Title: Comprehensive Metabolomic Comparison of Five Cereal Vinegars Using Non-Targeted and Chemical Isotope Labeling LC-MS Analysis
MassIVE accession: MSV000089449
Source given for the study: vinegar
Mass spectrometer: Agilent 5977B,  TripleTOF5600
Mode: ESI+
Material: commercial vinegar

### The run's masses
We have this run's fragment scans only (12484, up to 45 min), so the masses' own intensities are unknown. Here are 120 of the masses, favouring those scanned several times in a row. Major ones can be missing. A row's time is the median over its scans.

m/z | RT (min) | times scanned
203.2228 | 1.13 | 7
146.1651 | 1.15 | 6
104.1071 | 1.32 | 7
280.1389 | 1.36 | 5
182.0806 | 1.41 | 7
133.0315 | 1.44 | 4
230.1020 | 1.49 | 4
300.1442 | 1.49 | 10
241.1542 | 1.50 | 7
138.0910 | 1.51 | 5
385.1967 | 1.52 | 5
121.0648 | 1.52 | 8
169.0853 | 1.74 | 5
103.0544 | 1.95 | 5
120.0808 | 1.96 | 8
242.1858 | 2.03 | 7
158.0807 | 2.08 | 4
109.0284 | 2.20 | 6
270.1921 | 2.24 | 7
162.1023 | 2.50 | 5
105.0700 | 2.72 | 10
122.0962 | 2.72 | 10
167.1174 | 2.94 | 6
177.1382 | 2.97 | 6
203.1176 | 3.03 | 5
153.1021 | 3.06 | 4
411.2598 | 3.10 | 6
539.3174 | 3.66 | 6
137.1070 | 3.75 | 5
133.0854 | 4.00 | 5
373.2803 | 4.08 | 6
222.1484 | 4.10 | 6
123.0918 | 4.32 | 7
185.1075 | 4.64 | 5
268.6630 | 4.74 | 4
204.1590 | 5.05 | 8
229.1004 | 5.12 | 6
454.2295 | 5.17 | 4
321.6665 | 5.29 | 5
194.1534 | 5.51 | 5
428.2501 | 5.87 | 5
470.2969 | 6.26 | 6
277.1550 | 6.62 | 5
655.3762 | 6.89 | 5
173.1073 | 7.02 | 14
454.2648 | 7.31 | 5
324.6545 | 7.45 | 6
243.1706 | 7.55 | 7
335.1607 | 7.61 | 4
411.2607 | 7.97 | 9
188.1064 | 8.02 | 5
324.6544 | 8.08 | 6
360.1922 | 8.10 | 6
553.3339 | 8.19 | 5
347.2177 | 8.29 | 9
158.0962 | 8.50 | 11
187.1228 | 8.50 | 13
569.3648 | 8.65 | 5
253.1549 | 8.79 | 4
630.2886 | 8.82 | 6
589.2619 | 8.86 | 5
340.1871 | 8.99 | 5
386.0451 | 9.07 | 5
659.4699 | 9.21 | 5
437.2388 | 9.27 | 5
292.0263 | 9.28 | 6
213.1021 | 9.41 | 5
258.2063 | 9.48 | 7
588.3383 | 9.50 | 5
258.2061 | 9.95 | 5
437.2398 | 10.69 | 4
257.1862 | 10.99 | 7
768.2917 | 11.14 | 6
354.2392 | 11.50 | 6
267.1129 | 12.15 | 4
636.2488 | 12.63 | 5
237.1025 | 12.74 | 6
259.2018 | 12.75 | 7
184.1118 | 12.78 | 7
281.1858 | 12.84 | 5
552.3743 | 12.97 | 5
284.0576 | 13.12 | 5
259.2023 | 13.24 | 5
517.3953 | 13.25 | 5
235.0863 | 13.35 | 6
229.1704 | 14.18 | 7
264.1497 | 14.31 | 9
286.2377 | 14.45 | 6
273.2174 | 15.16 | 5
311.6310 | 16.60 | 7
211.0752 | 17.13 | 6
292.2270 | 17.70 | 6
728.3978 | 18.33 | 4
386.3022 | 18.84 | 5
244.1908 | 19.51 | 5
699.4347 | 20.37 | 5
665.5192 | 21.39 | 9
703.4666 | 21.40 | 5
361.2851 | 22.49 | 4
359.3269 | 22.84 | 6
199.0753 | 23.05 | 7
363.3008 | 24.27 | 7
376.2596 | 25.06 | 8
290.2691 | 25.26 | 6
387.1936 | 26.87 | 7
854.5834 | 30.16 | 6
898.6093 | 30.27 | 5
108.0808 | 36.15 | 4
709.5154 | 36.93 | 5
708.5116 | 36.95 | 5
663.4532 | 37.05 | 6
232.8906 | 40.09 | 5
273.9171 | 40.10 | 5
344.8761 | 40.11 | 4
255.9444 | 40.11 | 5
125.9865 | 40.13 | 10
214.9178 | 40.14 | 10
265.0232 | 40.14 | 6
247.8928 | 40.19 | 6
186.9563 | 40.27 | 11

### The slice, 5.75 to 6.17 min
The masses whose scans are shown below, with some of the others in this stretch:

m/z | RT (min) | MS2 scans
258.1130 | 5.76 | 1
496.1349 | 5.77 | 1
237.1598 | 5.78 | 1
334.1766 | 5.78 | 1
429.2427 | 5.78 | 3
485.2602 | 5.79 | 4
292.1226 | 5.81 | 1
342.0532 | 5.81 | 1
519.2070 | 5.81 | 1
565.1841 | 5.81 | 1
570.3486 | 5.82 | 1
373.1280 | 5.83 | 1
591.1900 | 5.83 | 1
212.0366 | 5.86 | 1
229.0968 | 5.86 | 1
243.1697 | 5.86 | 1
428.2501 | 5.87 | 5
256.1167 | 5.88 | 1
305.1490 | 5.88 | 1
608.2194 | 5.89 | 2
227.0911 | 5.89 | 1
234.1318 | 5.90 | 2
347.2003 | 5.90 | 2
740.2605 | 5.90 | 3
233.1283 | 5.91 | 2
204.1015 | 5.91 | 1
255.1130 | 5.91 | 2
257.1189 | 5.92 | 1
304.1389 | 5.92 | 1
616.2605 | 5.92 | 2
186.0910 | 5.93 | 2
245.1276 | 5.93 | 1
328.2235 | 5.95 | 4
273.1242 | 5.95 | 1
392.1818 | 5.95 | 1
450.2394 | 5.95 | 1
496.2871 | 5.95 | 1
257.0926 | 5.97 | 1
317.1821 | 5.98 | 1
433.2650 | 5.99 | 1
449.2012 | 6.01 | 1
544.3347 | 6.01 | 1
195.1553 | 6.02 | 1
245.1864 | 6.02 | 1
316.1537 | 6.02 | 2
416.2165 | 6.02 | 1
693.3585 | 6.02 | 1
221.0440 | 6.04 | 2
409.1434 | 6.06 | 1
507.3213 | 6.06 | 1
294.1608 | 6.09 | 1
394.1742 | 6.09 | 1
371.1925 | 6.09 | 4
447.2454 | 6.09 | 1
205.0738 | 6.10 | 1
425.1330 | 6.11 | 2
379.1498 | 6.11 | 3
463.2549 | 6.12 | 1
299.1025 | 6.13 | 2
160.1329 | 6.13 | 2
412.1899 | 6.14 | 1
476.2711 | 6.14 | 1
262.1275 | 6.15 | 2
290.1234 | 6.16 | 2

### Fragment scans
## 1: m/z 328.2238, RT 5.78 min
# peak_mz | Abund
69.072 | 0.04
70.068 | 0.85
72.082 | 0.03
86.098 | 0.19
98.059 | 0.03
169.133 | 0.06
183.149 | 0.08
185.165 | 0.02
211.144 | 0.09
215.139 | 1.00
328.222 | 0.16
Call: [M+H]+ of C16H29N3O4; a weak lead is CCC(C)C(NC(=O)C1CCCN1C(=O)C(N)C(C)C)C(=O)O or something close to it.

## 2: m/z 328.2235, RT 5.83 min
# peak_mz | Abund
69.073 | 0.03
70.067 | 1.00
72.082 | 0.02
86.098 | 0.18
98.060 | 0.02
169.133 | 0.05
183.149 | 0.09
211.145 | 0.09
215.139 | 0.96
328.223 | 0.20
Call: The ion is C16H30N3O4+. Estimated probability 1.00.
Fragment ions: 328.223 C16H30N3O4+ precursor; 215.139 C10H19N2O3+ loss of C6H11NO; 211.145 C11H19N2O2+ loss of C5H11NO2; 183.149 C10H19N2O+ loss of C6H11NO3; 169.133 C9H17N2O+ loss of C7H13NO3; 86.098 C5H12N+

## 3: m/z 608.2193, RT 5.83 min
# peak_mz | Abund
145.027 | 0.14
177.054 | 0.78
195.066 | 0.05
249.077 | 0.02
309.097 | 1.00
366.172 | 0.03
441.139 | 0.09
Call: Ion C25H38NO16+, likely [M+NH4]+ of C25H34O16; structure open. Estimated probability 0.99. Likely class: Cinnamic acids and derivatives.
Fragment ions: 441.139 C20H25O11+ loss of C5H13NO5; 309.097 C15H17O7+; 195.066 C10H11O4+; 177.054 C10H9O3+; 145.027 C9H5O2+
Candidates for C25H34O16 [M+NH4]+, with the chance of each: 5% COc1cc(C=CC(=O)OCC2OC(OC3C(O)COC(OC(CO)C(O)C(O)C=O)C3O)C(O)C2O)ccc1O; 5% COc1cc(C=CC(=O)OCC2OC(OC3C(O)COC(OC4COC(O)C(O)C4O)C3O)C(O)C2O)ccc1O; 90% none of these

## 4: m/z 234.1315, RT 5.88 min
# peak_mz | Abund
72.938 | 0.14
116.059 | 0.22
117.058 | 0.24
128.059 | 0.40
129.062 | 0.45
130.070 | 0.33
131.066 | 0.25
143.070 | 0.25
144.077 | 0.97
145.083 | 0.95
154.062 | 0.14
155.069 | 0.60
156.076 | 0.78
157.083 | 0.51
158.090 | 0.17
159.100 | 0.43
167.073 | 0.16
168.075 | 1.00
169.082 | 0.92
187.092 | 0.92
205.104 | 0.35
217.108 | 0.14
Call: The ion is C13H17N2O2+. The selected precursor is its M+1 isotope peak.

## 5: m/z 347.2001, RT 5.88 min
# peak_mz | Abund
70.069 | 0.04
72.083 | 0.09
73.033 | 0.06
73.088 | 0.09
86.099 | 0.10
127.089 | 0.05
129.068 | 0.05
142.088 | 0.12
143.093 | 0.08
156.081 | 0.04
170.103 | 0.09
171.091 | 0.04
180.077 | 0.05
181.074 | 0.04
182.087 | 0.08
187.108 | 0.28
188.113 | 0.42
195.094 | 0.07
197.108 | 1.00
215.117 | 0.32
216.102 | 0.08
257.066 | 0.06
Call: Ion C15H28N3O6+, likely [M+H]+ of C15H27N3O6; structure open. Estimated probability 0.89. Likely class: Polypeptides. The selected precursor is its M+1 isotope peak.

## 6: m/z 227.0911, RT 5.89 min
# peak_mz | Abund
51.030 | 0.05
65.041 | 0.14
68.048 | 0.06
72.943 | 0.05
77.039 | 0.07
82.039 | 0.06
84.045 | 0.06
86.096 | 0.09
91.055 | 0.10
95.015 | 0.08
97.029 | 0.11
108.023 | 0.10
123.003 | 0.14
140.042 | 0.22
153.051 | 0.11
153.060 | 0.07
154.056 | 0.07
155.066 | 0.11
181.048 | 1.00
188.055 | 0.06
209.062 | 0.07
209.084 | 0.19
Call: Ion C11H15O5+, likely [M+H]+ of C11H14O5; structure open.

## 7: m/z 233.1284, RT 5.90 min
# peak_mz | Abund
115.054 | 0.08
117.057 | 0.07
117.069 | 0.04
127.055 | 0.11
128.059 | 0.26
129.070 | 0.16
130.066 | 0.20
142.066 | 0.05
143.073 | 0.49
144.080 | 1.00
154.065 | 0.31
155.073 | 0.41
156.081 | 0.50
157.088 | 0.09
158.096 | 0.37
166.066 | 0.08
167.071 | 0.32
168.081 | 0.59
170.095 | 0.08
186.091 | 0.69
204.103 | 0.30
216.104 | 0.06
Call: Ion C13H17N2O2+, likely [M+H]+ of C13H16N2O2; structure open. Estimated probability 1.00.
Fragment ions: 204.103 C12H14NO2+ loss of CH3N; 186.091 C12H12NO+ loss of CH5NO; 168.081 C12H10N+; 166.066 C12H8N+; 158.096 C11H12N+ loss of C2H5NO2; 156.081 C11H10N+ loss of C2H7NO2; 155.073 C11H9N+•; 154.065 C11H8N+; 144.080 C10H10N+ loss of C3H7NO2; 143.073 C10H9N+•; 142.066 C10H8N+ loss of C3H9NO2; 130.066 C9H8N+ loss of C4H9NO2; 129.070 C10H9+ loss of C3H8N2O2; 127.055 C10H7+ loss of C3H10N2O2; 115.054 C9H7+ loss of C4H10N2O2

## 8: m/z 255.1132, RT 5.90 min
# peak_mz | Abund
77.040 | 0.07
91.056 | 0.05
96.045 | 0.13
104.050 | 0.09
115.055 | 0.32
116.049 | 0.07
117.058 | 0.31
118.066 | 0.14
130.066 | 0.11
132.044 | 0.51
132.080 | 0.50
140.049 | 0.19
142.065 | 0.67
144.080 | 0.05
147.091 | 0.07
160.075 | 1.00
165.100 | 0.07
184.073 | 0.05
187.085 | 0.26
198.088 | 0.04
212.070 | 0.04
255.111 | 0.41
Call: The ion is C15H15N2O2+. Estimated probability 1.00. Likely class: Pyrrolidines.
Fragment ions: 255.111 C15H15N2O2+ precursor; 160.075 C10H10NO+ loss of C5H5NO; 147.091 C9H11N2+ loss of C6H4O2; 144.080 C10H10N+ loss of C5H5NO2; 142.065 C10H8N+ loss of C5H7NO2; 140.049 C10H6N+ loss of C5H9NO2; 132.080 C9H10N+ loss of C6H5NO2; 132.044 C8H6NO+ loss of C7H9NO; 130.066 C9H8N+ loss of C6H7NO2; 118.066 C8H8N+ loss of C7H7NO2; 117.058 C8H7N+•; 116.049 C8H6N+ loss of C7H9NO2; 115.055 C9H7+ loss of C6H8N2O2; 104.050 C7H6N+ loss of C8H9NO2; 96.045 C5H6NO+ loss of C10H9NO; 77.040 C6H5+ loss of C9H10N2O2

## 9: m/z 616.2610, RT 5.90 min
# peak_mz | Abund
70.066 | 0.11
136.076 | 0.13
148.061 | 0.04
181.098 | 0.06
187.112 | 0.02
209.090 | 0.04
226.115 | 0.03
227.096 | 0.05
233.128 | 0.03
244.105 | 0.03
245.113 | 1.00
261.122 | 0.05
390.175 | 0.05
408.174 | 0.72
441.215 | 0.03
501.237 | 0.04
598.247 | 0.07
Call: Low-mass fragments fit 136.076 C8H10NO+, 70.066 C4H8N+. Formula candidates: C35H36F2N3O5+ 0.10. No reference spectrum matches.

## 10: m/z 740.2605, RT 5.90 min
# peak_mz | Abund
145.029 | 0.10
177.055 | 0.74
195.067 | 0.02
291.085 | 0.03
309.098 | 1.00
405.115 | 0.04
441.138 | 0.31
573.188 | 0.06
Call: Ion C30H46NO20+, likely [M+NH4]+ of C30H42O20; structure open. Estimated probability 0.99. Likely class: Cinnamic acids and derivatives.
Fragment ions: 573.188 C18H37O20+ loss of C12H9N; 441.138 C20H25O11+; 309.098 C15H17O7+; 177.055 C10H9O3+; 145.029 C9H5O2+
Candidates for C30H42O20 [M+NH4]+, with the chance of each: 14% COc1cc(C=CC(=O)OCC2OC(OC3C(OC4OCC(O)C(O)C4O)COC(OC(CO)C(O)C(O)C=O)C3O)C(O)C2O)ccc1O; 13% COc1cc(C=CC(=O)OCC2OC(OC3C(O)COC(OC4COC(O)C(O)C4O)C3O)C(OC3OCC(O)C(O)C3O)C2O)ccc1O; 7% COc1cc(C=CC(=O)OCC2OC(OC3C(O)COC(OC4COC(OC5COC(O)C(O)C5O)C(O)C4O)C3O)C(O)C2O)ccc1O; 3% COc1cc(C=CC(=O)OCC2OC(OC3C(OC4OCC(OC5OCC(O)C(O)C5O)C(O)C4O)COC(O)C3O)C(O)C2O)ccc1O; 63% none of these

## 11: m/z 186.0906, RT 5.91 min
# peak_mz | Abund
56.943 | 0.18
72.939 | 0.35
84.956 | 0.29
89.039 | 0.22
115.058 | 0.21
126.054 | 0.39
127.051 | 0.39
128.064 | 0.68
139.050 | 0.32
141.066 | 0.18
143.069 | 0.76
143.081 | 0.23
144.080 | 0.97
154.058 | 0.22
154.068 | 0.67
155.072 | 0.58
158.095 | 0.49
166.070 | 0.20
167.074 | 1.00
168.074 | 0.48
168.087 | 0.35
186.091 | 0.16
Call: Tentative composition C12H12NO+. Possibly formed in the source. Much of the strong signal is not assigned to this ion.

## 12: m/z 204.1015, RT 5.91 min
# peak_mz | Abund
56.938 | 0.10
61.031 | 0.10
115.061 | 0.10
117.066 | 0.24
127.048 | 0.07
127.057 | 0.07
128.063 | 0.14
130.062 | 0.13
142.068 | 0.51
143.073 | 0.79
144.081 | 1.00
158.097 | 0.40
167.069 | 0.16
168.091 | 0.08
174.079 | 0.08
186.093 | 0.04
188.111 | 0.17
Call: Ion C12H14NO2+, likely [M+H]+ of C12H13NO2; structure open. Estimated probability 0.90.
Fragment ions: 186.093 C12H12NO+ loss of H2O; 158.097 C11H12N+ loss of CH2O2; 144.081 C10H10N+ loss of C2H4O2; 143.073 C10H9N+•; 128.063 C10H8+•

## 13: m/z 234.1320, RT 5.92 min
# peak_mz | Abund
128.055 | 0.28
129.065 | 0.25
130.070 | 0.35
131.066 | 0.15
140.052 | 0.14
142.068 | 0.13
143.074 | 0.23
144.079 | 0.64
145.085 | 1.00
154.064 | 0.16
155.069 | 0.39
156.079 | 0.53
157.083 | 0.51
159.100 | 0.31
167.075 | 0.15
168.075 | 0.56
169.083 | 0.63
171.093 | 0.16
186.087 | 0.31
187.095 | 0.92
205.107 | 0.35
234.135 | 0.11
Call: The ion is C13H17N2O2+. The selected precursor is its M+1 isotope peak.

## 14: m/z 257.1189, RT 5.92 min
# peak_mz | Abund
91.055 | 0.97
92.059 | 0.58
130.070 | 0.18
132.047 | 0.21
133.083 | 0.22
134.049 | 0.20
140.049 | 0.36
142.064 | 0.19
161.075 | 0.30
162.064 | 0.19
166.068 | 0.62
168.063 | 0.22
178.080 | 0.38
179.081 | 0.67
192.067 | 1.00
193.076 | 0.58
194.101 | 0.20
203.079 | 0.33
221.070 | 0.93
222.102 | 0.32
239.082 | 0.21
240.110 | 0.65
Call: Low-mass fragments fit 91.055 C7H7+. Often a marker: 91.055 (benzyl or tropylium); isomers are possible. No formula scored well. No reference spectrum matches.

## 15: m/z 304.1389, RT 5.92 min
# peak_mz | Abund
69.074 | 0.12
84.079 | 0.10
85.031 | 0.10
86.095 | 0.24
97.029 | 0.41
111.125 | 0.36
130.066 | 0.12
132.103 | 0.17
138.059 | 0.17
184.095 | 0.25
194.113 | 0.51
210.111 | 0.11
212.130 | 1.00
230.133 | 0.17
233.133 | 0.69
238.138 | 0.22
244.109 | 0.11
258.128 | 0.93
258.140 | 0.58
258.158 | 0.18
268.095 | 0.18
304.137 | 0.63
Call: Low-mass fragments fit 132.103 C6H14NO2+, 130.066 C9H8N+, 97.029 C5H5O2+. No formula scored well. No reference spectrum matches.

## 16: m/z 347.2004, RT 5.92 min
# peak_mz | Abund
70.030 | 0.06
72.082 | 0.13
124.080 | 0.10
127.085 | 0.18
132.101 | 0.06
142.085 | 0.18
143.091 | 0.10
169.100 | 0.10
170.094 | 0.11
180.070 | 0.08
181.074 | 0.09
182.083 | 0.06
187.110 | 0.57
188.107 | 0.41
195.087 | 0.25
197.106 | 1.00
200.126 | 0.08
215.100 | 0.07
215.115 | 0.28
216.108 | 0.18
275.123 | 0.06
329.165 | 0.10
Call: Ion C15H28N3O6+, likely [M+H]+ of C15H27N3O6; structure open. Estimated probability 0.87. Likely class: Polypeptides. The selected precursor is its M+1 isotope peak.

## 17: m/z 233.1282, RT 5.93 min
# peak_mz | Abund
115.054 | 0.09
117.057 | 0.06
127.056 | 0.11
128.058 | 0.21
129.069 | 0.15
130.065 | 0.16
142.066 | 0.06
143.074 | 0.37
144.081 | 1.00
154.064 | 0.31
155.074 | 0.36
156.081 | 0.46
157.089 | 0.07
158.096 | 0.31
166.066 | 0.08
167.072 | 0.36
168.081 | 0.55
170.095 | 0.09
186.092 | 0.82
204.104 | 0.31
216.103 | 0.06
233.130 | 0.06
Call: Ion C13H17N2O2+, likely [M+H]+ of C13H16N2O2; structure open. Estimated probability 1.00.
Fragment ions: 233.130 C13H17N2O2+ precursor; 216.103 C13H14NO2+ loss of NH3; 186.092 C12H12NO+ loss of CH5NO; 168.081 C12H10N+; 167.072 C12H9N+•; 166.066 C12H8N+; 158.096 C11H12N+ loss of C2H5NO2; 156.081 C11H10N+ loss of C2H7NO2; 155.074 C11H9N+•; 154.064 C11H8N+; 144.081 C10H10N+ loss of C3H7NO2; 142.066 C10H8N+ loss of C3H9NO2; 130.065 C9H8N+ loss of C4H9NO2; 129.069 C10H9+ loss of C3H8N2O2; 115.054 C9H7+ loss of C4H10N2O2

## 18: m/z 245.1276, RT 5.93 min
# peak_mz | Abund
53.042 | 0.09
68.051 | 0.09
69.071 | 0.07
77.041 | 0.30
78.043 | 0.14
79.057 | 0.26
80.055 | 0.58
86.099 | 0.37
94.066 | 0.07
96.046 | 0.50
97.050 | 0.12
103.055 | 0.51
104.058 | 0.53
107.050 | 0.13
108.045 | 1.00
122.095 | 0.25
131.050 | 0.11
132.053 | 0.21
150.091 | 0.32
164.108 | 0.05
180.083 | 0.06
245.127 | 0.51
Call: Tentative composition C14H17N2O2+. Estimated probability 0.80.
Fragment ions: 245.127 C14H17N2O2+ precursor; 150.091 C9H12NO+ loss of C5H5NO; 131.050 C9H7O+ loss of C5H10N2O; 122.095 C8H12N+ loss of C6H5NO2; 108.045 C6H6NO+ loss of C8H11NO; 107.050 C7H7O+ loss of C7H10N2O; 103.055 C8H7+ loss of C6H10N2O2; 94.066 C6H8N+ loss of C8H9NO2; 69.071 C5H9+ loss of C9H8N2O2; 68.051 C4H6N+ loss of C10H11NO2

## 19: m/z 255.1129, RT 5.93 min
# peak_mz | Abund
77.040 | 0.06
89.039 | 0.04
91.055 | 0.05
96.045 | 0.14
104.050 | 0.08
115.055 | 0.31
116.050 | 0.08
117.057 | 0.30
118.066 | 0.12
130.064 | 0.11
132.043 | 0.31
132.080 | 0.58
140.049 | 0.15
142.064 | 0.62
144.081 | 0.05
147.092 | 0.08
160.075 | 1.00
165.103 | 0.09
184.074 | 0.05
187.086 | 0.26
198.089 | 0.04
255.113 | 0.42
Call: Ion C15H15N2O2+, likely [M+H]+ of C15H14N2O2; structure open. Estimated probability 0.99. Likely class: Pyrrolidines.
Fragment ions: 255.113 C15H15N2O2+ precursor; 187.086 C11H11N2O+ loss of C4H4O; 160.075 C10H10NO+ loss of C5H5NO; 147.092 C9H11N2+ loss of C6H4O2; 144.081 C10H10N+ loss of C5H5NO2; 142.064 C10H8N+ loss of C5H7NO2; 140.049 C10H6N+ loss of C5H9NO2; 132.080 C9H10N+ loss of C6H5NO2; 132.043 C8H6NO+ loss of C7H9NO; 130.064 C9H8N+ loss of C6H7NO2; 118.066 C8H8N+ loss of C7H7NO2; 117.057 C8H7N+•; 116.050 C8H6N+ loss of C7H9NO2; 115.055 C9H7+ loss of C6H8N2O2; 104.050 C7H6N+ loss of C8H9NO2; 96.045 C5H6NO+ loss of C10H9NO; 91.055 C7H7+ loss of C8H8N2O2
Candidates for C15H14N2O2 [M+H]+, with the chance of each: 17% O=C1Nc2ccccc2C12CCNC2c1ccco1 (in silico); 83% none of these

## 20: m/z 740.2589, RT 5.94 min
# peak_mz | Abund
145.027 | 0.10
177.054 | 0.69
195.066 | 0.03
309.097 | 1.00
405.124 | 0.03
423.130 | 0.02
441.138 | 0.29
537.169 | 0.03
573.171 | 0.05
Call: Ion C30H46NO20+, likely [M+NH4]+ of C30H42O20; structure open. Estimated probability 0.99. Likely class: Cinnamic acids and derivatives.
Fragment ions: 441.138 C20H25O11+; 309.097 C15H17O7+; 177.054 C10H9O3+
Candidates for C30H42O20 [M+NH4]+, with the chance of each: 14% COc1cc(C=CC(=O)OCC2OC(OC3C(OC4OCC(O)C(O)C4O)COC(OC(CO)C(O)C(O)C=O)C3O)C(O)C2O)ccc1O; 13% COc1cc(C=CC(=O)OCC2OC(OC3C(O)COC(OC4COC(O)C(O)C4O)C3O)C(OC3OCC(O)C(O)C3O)C2O)ccc1O; 7% COc1cc(C=CC(=O)OCC2OC(OC3C(O)COC(OC4COC(OC5COC(O)C(O)C5O)C(O)C4O)C3O)C(O)C2O)ccc1O; 3% COc1cc(C=CC(=O)OCC2OC(OC3C(OC4OCC(OC5OCC(O)C(O)C5O)C(O)C4O)COC(O)C3O)C(O)C2O)ccc1O; 63% none of these

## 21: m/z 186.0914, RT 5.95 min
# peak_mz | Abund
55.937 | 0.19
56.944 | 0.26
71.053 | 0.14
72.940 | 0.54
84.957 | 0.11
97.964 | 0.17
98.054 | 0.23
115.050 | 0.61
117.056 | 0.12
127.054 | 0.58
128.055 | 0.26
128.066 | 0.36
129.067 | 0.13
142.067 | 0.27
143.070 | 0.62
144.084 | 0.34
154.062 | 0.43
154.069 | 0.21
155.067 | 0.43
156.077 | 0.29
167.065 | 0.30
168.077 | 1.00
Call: Tentative composition C12H12NO+. This scan alone may not settle the call. Much of the strong signal is not assigned to this ion.

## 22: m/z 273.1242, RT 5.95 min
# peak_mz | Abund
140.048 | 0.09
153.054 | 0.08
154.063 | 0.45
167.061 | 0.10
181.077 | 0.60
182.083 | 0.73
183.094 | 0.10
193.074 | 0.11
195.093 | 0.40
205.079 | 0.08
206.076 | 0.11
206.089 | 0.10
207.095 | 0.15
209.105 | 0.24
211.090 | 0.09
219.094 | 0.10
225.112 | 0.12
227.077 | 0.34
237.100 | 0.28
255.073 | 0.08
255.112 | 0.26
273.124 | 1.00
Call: Ion C15H17N2O3+, likely [M+H]+ of C15H16N2O3; structure open. Estimated probability 0.94.
Fragment ions: 273.124 C15H17N2O3+ precursor; 255.112 C15H15N2O2+ loss of H2O; 209.105 C11H15NO3+•; 195.093 C13H11N2+ loss of C2H6O3; 193.074 C10H11NO3+•; 182.083 C12H10N2+•; 181.077 C12H9N2+ loss of C3H8O3; 167.061 C11H7N2+ loss of C4H10O3; 154.063 C8H10O3+•; 153.054 C8H9O3+ loss of C7H8N2; 140.048 C7H8O3+•
Candidates for C15H16N2O3 [M+H]+, with the chance of each: 19% 4-(9H-Pyrido[3,4-b]indol-1-yl)-1,2,4-butanetriol, OCC(O)CC(O)c1nccc2c1[nH]c1ccccc12; 12% OCC(O)C(O)Cc1nccc2c1[nH]c1ccccc12 (in silico); 69% none of these

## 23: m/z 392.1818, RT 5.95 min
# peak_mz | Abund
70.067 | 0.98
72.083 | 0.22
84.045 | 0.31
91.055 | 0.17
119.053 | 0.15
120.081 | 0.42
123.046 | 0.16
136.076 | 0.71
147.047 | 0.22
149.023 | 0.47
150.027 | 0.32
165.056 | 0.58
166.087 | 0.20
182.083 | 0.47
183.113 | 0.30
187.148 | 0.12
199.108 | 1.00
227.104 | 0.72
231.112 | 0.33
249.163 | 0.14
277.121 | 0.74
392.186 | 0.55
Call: Low-mass fragments fit 120.081 C8H10N+, 91.055 C7H7+, 84.045 C4H6NO+. Often a marker: 120.081 (phenylalanine immonium), 91.055 (benzyl or tropylium), 84.045 (glutamate or glutamine fragment); isomers are possible. No formula scored well. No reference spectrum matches.

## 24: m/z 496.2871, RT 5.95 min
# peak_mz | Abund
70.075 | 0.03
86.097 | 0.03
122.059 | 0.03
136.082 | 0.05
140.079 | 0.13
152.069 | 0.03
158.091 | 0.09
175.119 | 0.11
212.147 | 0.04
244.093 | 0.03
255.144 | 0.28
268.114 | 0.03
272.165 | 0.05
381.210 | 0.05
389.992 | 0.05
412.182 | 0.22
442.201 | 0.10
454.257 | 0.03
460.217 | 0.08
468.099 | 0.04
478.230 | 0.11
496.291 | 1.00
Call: Low-mass fragments fit 86.097 C5H12N+. No formula scored well. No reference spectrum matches.

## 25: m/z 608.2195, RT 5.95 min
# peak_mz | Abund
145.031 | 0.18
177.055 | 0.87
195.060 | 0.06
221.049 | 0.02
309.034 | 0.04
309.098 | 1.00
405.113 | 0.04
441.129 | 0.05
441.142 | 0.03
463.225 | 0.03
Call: Ion C25H38NO16+, likely [M+NH4]+ of C25H34O16; structure open. Estimated probability 0.99. Likely class: Cinnamic acids and derivatives.
Fragment ions: 309.098 C15H17O7+; 177.055 C10H9O3+
Candidates for C25H34O16 [M+NH4]+, with the chance of each: 5% COc1cc(C=CC(=O)OCC2OC(OC3C(O)COC(OC(CO)C(O)C(O)C=O)C3O)C(O)C2O)ccc1O; 5% COc1cc(C=CC(=O)OCC2OC(OC3C(O)COC(OC4COC(O)C(O)C4O)C3O)C(O)C2O)ccc1O; 90% none of these

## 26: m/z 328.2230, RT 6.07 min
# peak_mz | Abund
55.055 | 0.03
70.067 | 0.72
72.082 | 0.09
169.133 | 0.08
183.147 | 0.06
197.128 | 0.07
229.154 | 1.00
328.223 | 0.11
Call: [M+H]+ of C16H29N3O4; a weak lead is Diprotin B, CC(C)CC(NC(=O)C1CCCN1C(=O)C(N)C(C)C)C(=O)O or something close to it. Estimated probability 0.52. Likely class: Carboxylic acids and derivatives.
Fragment ions: 328.223 C16H30N3O4+ precursor; 229.154 C11H21N2O3+ loss of C5H9NO; 197.128 C10H17N2O2+ loss of C6H13NO2; 169.133 C9H17N2O+ loss of C7H13NO3
Candidates for C16H29N3O4 [M+H]+, with the chance of each: 24% Diprotin B, CC(C)CC(NC(=O)C1CCCN1C(=O)C(N)C(C)C)C(=O)O; 11% CCC(C)C(NC(=O)C1CCCN1C(=O)C(N)C(C)C)C(=O)O; 65% none of these

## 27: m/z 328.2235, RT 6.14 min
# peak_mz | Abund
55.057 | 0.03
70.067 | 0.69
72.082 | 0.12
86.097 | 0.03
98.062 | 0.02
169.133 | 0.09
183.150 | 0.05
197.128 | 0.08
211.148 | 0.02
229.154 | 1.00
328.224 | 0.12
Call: [M+H]+ of C16H29N3O4; a weak lead is Diprotin B, CC(C)CC(NC(=O)C1CCCN1C(=O)C(N)C(C)C)C(=O)O or something close to it. Estimated probability 0.52. Likely class: Carboxylic acids and derivatives.
Fragment ions: 328.224 C16H30N3O4+ precursor; 229.154 C11H21N2O3+ loss of C5H9NO; 197.128 C10H17N2O2+ loss of C6H13NO2; 183.150 C10H19N2O+ loss of C6H11NO3; 169.133 C9H17N2O+ loss of C7H13NO3; 72.082 C4H10N+
Candidates for C16H29N3O4 [M+H]+, with the chance of each: 24% Diprotin B, CC(C)CC(NC(=O)C1CCCN1C(=O)C(N)C(C)C)C(=O)O; 11% CCC(C)C(NC(=O)C1CCCN1C(=O)C(N)C(C)C)C(=O)O; 65% none of these

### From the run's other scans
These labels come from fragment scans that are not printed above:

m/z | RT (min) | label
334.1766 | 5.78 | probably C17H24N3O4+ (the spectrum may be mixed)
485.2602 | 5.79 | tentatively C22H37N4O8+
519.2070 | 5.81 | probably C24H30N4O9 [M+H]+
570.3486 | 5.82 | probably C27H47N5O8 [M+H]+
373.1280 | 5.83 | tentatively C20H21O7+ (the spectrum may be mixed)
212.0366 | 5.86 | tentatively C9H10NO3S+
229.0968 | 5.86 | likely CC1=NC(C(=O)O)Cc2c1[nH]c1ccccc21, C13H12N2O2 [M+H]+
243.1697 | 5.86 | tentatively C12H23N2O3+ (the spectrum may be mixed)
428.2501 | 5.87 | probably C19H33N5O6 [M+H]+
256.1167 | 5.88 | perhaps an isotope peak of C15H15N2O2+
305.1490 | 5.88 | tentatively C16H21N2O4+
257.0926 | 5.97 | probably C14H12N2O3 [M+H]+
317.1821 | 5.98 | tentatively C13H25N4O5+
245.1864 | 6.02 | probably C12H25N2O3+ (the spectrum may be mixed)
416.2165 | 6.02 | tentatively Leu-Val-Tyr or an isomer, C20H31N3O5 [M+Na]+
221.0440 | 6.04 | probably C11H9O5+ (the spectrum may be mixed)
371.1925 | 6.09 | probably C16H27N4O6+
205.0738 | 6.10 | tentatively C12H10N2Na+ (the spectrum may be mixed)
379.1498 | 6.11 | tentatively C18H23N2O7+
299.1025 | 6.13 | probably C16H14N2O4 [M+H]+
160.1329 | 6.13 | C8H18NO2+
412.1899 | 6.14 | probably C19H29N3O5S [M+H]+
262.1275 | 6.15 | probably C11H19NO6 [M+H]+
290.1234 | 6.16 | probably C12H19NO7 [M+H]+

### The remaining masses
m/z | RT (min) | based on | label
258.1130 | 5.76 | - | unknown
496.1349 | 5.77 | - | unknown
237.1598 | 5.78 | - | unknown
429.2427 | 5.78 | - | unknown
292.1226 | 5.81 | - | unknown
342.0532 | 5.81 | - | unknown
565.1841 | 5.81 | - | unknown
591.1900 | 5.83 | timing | probably [M+H]+ of the molecule that gives 608.2194 (C25H34O16)
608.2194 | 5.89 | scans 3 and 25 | probably C25H34O16 [M+NH4]+
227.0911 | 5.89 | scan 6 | probably C11H14O5 [M+H]+
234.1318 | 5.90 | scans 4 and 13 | perhaps an isotope peak of C13H17N2O2+
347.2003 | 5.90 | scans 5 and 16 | perhaps an isotope peak of C15H28N3O6+
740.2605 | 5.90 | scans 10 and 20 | probably C30H42O20 [M+NH4]+
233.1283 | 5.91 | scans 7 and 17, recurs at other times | probably C13H16N2O2 [M+H]+ (perhaps background, or a peak's tail)
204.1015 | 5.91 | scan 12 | probably C12H13NO2 [M+H]+
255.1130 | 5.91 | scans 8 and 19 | probably C15H14N2O2 [M+H]+
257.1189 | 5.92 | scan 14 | unknown
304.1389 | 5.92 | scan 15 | unknown
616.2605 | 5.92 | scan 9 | unknown
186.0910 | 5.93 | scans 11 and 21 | tentatively C12H12NO+ (the spectrum may be mixed)
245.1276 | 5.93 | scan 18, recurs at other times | tentatively C14H17N2O2+ (perhaps background, or a peak's tail)
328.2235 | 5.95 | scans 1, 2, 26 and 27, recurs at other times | tentatively CCC(C)C(NC(=O)C1CCCN1C(=O)C(N)C(C)C)C(=O)O or an isomer, C16H29N3O4 [M+H]+ (perhaps background, or a peak's tail)
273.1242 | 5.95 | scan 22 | probably C15H16N2O3 [M+H]+
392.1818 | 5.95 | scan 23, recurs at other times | unknown (perhaps background, or a peak's tail)
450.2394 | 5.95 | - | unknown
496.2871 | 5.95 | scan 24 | unknown
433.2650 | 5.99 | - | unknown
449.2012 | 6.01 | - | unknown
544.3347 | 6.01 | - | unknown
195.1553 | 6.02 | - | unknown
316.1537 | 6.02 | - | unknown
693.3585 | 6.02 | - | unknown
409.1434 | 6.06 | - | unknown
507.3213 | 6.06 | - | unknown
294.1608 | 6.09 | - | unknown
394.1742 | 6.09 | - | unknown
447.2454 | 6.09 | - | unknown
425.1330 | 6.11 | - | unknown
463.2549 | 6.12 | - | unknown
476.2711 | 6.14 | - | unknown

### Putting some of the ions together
- At 5.89 min, 2 masses probably come from one molecule, C25H34O16: 608.2194 [M+NH4]+ and 591.1900 [M+H]+.